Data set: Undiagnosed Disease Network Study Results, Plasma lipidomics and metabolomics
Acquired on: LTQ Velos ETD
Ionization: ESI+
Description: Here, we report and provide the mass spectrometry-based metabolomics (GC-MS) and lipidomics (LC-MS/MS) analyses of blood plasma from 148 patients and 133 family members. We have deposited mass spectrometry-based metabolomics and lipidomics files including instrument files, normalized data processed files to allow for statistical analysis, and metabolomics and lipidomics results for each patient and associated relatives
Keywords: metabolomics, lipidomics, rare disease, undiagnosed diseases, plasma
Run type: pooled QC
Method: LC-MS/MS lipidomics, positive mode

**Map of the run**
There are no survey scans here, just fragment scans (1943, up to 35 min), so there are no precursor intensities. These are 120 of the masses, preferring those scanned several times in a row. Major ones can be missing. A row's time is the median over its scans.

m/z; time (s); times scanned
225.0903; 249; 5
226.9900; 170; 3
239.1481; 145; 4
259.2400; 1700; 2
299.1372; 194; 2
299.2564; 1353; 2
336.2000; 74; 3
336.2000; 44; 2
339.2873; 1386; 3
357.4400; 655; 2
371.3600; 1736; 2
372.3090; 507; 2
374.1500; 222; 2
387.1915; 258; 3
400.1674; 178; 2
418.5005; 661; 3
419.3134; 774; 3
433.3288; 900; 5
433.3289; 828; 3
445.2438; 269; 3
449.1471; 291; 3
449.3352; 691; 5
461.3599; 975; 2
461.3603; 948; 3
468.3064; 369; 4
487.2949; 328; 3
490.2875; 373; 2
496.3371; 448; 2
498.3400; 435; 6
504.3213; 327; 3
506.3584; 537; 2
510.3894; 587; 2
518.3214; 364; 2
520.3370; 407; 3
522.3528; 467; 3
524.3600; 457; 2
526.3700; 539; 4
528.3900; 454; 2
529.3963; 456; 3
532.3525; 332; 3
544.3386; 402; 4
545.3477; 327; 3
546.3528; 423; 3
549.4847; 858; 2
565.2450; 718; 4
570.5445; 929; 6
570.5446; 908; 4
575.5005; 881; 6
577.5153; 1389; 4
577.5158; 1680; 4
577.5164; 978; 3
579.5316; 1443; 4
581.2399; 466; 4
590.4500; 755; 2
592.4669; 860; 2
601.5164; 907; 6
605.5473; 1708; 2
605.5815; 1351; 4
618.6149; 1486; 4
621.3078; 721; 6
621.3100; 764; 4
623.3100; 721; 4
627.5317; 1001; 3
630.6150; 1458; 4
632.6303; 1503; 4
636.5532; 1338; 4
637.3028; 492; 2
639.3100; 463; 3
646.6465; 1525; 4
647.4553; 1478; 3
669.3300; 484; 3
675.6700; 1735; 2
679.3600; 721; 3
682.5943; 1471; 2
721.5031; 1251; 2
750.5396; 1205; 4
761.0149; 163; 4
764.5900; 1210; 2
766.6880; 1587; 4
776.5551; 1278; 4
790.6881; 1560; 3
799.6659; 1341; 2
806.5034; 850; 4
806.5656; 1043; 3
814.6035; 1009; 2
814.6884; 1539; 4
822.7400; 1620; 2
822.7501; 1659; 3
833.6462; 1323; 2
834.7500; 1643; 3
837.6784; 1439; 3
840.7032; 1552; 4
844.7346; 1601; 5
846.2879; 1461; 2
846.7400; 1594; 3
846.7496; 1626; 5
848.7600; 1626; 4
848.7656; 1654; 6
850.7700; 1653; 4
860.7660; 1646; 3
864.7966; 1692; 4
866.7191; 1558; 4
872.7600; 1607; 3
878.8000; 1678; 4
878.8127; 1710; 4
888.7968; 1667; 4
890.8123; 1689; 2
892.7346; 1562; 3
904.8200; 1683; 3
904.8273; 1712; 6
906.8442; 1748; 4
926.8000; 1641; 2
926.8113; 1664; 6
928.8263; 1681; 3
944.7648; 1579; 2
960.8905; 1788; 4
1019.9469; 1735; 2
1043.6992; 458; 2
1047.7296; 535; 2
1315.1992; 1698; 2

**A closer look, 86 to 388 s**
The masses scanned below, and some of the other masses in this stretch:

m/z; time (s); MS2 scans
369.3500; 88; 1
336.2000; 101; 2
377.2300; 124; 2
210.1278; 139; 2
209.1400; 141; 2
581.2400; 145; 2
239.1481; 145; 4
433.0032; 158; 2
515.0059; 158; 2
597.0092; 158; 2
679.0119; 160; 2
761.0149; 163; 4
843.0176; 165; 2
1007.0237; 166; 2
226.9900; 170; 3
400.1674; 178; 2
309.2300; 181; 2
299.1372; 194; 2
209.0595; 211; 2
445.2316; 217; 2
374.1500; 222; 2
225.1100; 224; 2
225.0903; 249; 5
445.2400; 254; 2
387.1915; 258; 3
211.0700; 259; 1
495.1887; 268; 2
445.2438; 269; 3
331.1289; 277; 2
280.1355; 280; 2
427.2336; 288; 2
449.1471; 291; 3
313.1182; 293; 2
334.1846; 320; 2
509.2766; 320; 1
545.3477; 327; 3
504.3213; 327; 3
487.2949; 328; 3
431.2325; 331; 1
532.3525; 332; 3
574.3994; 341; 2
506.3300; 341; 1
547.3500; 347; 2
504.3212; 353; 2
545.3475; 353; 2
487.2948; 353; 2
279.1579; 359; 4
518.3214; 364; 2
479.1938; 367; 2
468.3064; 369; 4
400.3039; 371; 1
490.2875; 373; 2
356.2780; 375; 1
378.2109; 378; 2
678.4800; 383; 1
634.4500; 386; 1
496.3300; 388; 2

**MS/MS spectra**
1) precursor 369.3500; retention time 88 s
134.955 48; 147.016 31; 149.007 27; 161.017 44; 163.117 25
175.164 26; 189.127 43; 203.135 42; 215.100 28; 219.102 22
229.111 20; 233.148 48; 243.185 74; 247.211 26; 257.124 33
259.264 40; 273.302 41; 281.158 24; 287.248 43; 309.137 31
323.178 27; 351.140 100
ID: The ion is C27H45+. This scan alone may not settle the call. Much of the strong signal is not assigned to this ion.

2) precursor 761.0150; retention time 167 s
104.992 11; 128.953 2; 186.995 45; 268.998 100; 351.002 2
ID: Reads as salt cluster ion (C18H27O18Na10+).

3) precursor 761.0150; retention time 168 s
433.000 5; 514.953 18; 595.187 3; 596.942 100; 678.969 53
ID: Reads as salt cluster ion (C18H27O18Na10+). This scan alone may not settle the call.

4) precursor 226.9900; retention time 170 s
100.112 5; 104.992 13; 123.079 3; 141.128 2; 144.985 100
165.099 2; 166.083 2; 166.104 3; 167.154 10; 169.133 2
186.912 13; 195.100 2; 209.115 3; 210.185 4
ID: Reads as inorganic or metal-containing ion.

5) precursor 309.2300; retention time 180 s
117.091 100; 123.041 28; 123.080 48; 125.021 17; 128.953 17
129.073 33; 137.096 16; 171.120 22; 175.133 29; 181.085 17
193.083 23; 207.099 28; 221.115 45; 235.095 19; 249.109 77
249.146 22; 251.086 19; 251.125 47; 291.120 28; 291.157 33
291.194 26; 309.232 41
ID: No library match. No formula scored well. Low-mass fragments fit 117.091 C6H13O2+.

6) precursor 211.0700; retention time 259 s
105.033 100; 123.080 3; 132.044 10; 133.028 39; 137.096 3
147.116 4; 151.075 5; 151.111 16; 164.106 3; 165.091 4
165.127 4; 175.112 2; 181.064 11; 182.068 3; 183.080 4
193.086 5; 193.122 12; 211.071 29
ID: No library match. Tentative formulas, best first: C9H11N2O4+, score 0.65. The first would be C9H10N2O4 as [M+H]+. If C9H11N2O4+: assigned ions: 133.028 C8H5O2+, 132.044 C8H6NO+, 105.033 C7H5O+.

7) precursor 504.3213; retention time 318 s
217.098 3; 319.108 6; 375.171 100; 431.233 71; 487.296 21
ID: Tentative composition C29H47NO4P+.
Chance of each structure for C29H43O4P [M+NH4]+:
- CC(C)(C)c1cc2c(c(C(C)(C)C)c1)OP(=O)(O)Oc1c(cc(C(C)(C)C)cc1C(C)(C)C)C2 0.47
- none of these 0.53
Peaks:
- 487.296 = C29H44O4P+
- 431.233 = C25H36O4P+
- 375.171 = C21H28O4P+
- 319.108 = C17H20O4P+

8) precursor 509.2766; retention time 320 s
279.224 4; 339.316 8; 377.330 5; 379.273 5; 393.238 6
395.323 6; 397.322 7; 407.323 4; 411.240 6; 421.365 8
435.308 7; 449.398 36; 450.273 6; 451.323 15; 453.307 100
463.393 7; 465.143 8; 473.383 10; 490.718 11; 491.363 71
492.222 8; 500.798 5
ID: The ion is C29H43NaO4P+. This ion alone may not settle the call.

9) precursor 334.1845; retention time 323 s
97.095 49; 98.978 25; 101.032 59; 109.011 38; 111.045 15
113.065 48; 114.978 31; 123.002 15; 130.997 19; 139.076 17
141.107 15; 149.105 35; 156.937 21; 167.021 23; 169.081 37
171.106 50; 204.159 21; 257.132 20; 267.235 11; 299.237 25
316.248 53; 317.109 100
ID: The ion is C15H28NO7+. This scan alone may not settle the call. Much of the strong signal is not assigned to this ion.

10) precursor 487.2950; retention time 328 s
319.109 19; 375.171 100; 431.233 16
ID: [M+H]+ of C29H43O4P; best candidate, uncertain: CC(C)(C)c1cc2c(c(C(C)(C)C)c1)OP(=O)(O)Oc1c(cc(C(C)(C)C)cc1C(C)(C)C)C2. Likely class: Organic phosphoric acids and derivatives.
Chance of each structure for C29H43O4P [M+H]+:
- CC(C)(C)c1cc2c(c(C(C)(C)C)c1)OP(=O)(O)Oc1c(cc(C(C)(C)C)cc1C(C)(C)C)C2 0.54
- CC(C)(C)c1ccc2c(C(C)(C)C)c1Cc1c(C(C)(C)C)ccc(c1C(C)(C)C)OP(=O)(O)O2 0.04
- COP1(=O)Oc2c(cc(C(C)(C)C)cc2C(C)(C)C)-c2cc(C(C)(C)C)cc(C(C)(C)C)c2O1 0.04
- CC(C)(C)c1cc2c(c(C(C)(C)C)c1)Cc1c(cc(C(C)(C)C)cc1C(C)(C)C)OP(=O)(O)O2 0.04
- none of these 0.34
Peaks:
- 431.233 = C25H36O4P+
- 375.171 = C21H28O4P+
- 319.109 = C17H20O4P+

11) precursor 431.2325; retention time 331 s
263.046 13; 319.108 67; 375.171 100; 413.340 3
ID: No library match. Tentative formulas, best first: C25H36O4P+, score 0.26. Neutral losses: C4H8 to 375.171.

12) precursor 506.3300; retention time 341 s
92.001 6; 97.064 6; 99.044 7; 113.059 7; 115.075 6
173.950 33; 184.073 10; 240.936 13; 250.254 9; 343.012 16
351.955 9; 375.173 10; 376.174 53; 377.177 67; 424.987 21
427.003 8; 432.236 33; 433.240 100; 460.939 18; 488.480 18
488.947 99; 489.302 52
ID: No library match. No formula scored well. Low-mass fragments fit 115.075 C6H11O2+, 99.044 C5H7O2+, 97.064 C6H9O+.

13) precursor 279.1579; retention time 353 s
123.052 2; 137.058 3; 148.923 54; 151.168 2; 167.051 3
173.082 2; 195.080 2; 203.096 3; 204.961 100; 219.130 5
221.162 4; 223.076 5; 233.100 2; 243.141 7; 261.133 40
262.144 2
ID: The ion is C16H23O4+. This scan alone may not settle the call. Much of the strong signal is not assigned to this ion.

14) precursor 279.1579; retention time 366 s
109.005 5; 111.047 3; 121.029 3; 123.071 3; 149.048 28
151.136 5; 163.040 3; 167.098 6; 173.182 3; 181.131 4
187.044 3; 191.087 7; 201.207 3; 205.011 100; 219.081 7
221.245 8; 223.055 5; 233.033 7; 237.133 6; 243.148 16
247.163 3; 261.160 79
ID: The ion is C16H23O4+. This scan alone may not settle the call. Much of the strong signal is not assigned to this ion.

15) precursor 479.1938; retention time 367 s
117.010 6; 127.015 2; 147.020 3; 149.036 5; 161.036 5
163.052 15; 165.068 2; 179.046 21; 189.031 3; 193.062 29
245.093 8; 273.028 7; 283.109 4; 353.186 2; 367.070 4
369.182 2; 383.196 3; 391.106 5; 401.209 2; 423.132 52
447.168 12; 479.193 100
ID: Tentative composition C21H37O8P2+.
Peaks:
- 479.193 = C21H37O8P2+ precursor
- 447.168 = C20H33O7P2+
- 423.132 = C17H29O8P2+
- 391.106 = C16H25O7P2+
- 383.196 = C20H32O5P+
- 369.182 = C19H30O5P+
- 367.070 = C13H21O8P2+
- 353.186 = C19H30O4P+
- 283.109 = C14H20O4P+
- 273.028 = C7H15O7P2+
- 245.093 = C11H18O4P+
- 193.062 = C7H14O4P+
- 189.031 = C7H10O4P+
- 179.046 = C6H12O4P+
- 163.052 = C6H12O3P+
- 161.036 = C6H10O3P+
- 149.036 = C5H10O3P+
- 147.020 = C5H8O3P+
- 127.015 = C2H8O4P+

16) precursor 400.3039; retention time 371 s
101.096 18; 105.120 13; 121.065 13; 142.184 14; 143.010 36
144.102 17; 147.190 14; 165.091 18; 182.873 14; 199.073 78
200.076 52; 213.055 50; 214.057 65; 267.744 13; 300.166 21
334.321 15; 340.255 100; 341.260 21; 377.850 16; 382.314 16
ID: The ion is C22H42NO5+. This scan alone may not settle the call.

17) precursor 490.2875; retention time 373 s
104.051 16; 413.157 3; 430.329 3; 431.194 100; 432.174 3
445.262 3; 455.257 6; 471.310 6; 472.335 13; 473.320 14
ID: The ion is C22H46NNaO7P+. This scan alone may not settle the call. Much of the strong signal is not assigned to this ion.

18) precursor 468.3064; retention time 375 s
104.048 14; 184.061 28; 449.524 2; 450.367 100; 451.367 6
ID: The ion is C22H47NO7P+. This scan alone may not settle the call. Much of the strong signal is not assigned to this ion.

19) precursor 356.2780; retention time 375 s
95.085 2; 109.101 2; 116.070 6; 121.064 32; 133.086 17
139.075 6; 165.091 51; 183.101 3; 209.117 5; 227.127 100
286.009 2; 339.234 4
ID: [M+NH4]+ of C20H34O4; best candidate, uncertain: CC(C)(C)CC(C)(C)c1ccc(OCCOCCOCCO)cc1. Likely class: Benzene and substituted derivatives.
Chance of each structure for C20H34O4 [M+NH4]+:
- CC(C)(C)CC(C)(C)c1ccc(OCCOCCOCCO)cc1 0.65
- CCCCCC(C)(C)c1ccc(OCCOCCOCCO)cc1 0.06
- none of these 0.29
Peaks:
- 227.127 = C12H19O4+
- 165.091 = C10H13O2+
- 139.075 = C8H11O2+
- 121.064 = C8H9O+

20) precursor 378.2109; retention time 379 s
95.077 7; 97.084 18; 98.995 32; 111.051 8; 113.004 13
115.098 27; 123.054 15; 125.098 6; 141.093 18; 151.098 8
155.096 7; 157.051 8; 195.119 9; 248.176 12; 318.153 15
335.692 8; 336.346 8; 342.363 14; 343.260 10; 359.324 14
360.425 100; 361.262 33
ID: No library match. No formula scored well. Low-mass fragments fit 157.051 C8H5N4+, 115.098 C4H11N4+.

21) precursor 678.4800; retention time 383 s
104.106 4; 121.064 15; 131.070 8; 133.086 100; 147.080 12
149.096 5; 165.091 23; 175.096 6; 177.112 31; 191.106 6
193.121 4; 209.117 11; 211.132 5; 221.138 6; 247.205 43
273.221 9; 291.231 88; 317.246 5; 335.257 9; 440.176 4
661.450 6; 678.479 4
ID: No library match. No formula scored well. Low-mass fragments fit 165.091 C10H13O2+, 149.096 C10H13O+, 133.086 C6H13O3+, 131.070 C6H11O3+, 121.064 C8H9O+. Commonly read as 133.086 (polyethylene glycol unit), though other structures fit.

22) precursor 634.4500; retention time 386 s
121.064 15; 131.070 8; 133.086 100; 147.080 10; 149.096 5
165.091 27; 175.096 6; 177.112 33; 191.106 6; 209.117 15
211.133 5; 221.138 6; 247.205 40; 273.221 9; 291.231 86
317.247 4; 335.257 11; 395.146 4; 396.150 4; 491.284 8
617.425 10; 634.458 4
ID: [M+NH4]+ of C33H60O10; best candidate, uncertain: Nonoxynol-9, CCCCCCCCCc1ccc(OCCOCCOCCOCCOCCOCCOCCOCCOCCO)cc1. Likely class: Phenol ethers.
Chance of each structure for C33H60O10 [M+NH4]+:
- Nonoxynol-9, CCCCCCCCCc1ccc(OCCOCCOCCOCCOCCOCCOCCOCCOCCO)cc1 0.52
- CCC(C)CCC(CC)c1ccc(OCCOCCOCCOCCOCCOCCOCCOCCOCCO)cc1 0.07
- CCC(C)CC(C)(CC)c1ccc(OCCOCCOCCOCCOCCOCCOCCOCCOCCO)cc1 0.06
- CCCCCCC(C)(C)c1ccc(OCCOCCOCCOCCOCCOCCOCCOCCOCCO)cc1 0.05
- none of these 0.30
Peaks:
- 617.425 = C33H61O10+
- 491.284 = C24H43O10+
- 335.257 = C21H35O3+
- 291.231 = C19H31O2+
- 273.221 = C19H29O+
- 247.205 = C17H27O+
- 221.138 = C10H21O5+
- 211.133 = C12H19O3+
- 209.117 = C12H17O3+
- 191.106 = C12H15O2+
- 177.112 = C8H17O4+
- 175.096 = C8H15O4+
- 165.091 = C10H13O2+
- 149.096 = C10H13O+
- 147.080 = C10H11O+
- 133.086 = C6H13O3+
- 131.070 = C6H11O3+
- 121.064 = C8H9O+

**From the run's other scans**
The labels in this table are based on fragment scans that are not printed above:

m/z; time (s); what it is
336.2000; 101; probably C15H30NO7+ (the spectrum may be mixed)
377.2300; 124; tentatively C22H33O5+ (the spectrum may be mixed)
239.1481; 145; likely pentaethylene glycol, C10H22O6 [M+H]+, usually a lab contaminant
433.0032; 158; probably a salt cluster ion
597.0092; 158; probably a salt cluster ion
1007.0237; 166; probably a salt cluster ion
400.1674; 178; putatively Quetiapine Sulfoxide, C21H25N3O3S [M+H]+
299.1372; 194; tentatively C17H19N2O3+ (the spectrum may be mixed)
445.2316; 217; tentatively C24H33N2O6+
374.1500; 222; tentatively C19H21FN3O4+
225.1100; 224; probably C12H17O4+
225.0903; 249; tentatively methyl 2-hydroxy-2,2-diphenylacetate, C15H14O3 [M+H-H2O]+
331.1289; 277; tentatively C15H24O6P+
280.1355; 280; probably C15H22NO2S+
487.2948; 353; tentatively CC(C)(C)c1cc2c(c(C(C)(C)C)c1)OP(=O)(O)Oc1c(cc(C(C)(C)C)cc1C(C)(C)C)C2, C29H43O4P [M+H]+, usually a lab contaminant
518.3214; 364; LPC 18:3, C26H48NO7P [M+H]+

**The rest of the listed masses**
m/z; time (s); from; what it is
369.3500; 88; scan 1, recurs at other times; probably C27H45+ (the spectrum may be mixed) (perhaps background, or a peak's tail)
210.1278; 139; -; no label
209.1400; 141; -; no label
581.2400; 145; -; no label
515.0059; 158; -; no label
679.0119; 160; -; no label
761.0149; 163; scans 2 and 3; probably a salt cluster ion
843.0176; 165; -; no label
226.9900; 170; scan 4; probably an inorganic or metal-containing ion
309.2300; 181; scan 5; no label
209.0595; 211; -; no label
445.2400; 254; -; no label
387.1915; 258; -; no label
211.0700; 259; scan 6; no label
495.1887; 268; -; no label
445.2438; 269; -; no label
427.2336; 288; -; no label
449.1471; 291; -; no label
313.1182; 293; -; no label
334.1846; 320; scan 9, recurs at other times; probably C15H28NO7+ (the spectrum may be mixed) (perhaps background, or a peak's tail)
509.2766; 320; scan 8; probably C29H43NaO4P+
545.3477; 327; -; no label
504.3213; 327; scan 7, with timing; probably [M+NH4]+ of the molecule that gives 487.2949 (C29H43O4P), usually a lab contaminant
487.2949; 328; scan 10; tentatively CC(C)(C)c1cc2c(c(C(C)(C)C)c1)OP(=O)(O)Oc1c(cc(C(C)(C)C)cc1C(C)(C)C)C2, C29H43O4P [M+H]+, usually a lab contaminant
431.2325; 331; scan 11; no label
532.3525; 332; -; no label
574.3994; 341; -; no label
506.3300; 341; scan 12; no label
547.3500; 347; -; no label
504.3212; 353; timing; probably [M+NH4]+ of the molecule that gives 487.2948 (C29H43O4P), usually a lab contaminant
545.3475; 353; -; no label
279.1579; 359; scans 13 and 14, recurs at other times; probably C16H23O4+ (the spectrum may be mixed) (perhaps background, or a peak's tail)
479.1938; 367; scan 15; tentatively C21H37O8P2+
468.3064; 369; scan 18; probably C22H47NO7P+ (the spectrum may be mixed)
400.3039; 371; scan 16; probably C22H42NO5+
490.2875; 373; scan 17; probably C22H46NNaO7P+ (the spectrum may be mixed)
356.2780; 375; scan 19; tentatively CC(C)(C)CC(C)(C)c1ccc(OCCOCCOCCO)cc1, C20H34O4 [M+NH4]+, usually a lab contaminant
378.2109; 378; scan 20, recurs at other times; no label (perhaps background, or a peak's tail)
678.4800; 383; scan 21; no label
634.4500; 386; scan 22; tentatively Nonoxynol-9, C33H60O10 [M+NH4]+, usually a lab contaminant
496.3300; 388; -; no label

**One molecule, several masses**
- At 328 s, 2 masses probably come from one molecule, tentatively CC(C)(C)c1cc2c(c(C(C)(C)C)c1)OP(=O)(O)Oc1c(cc(C(C)(C)C)cc1C(C)(C)C)C2 (C29H43O4P), usually a lab contaminant: 487.2949 [M+H]+ and 504.3213 [M+NH4]+.
- At 353 s, 2 masses probably come from one molecule, tentatively CC(C)(C)c1cc2c(c(C(C)(C)C)c1)OP(=O)(O)Oc1c(cc(C(C)(C)C)cc1C(C)(C)C)C2 (C29H43O4P), usually a lab contaminant: 487.2948 [M+H]+ and 504.3212 [M+NH4]+.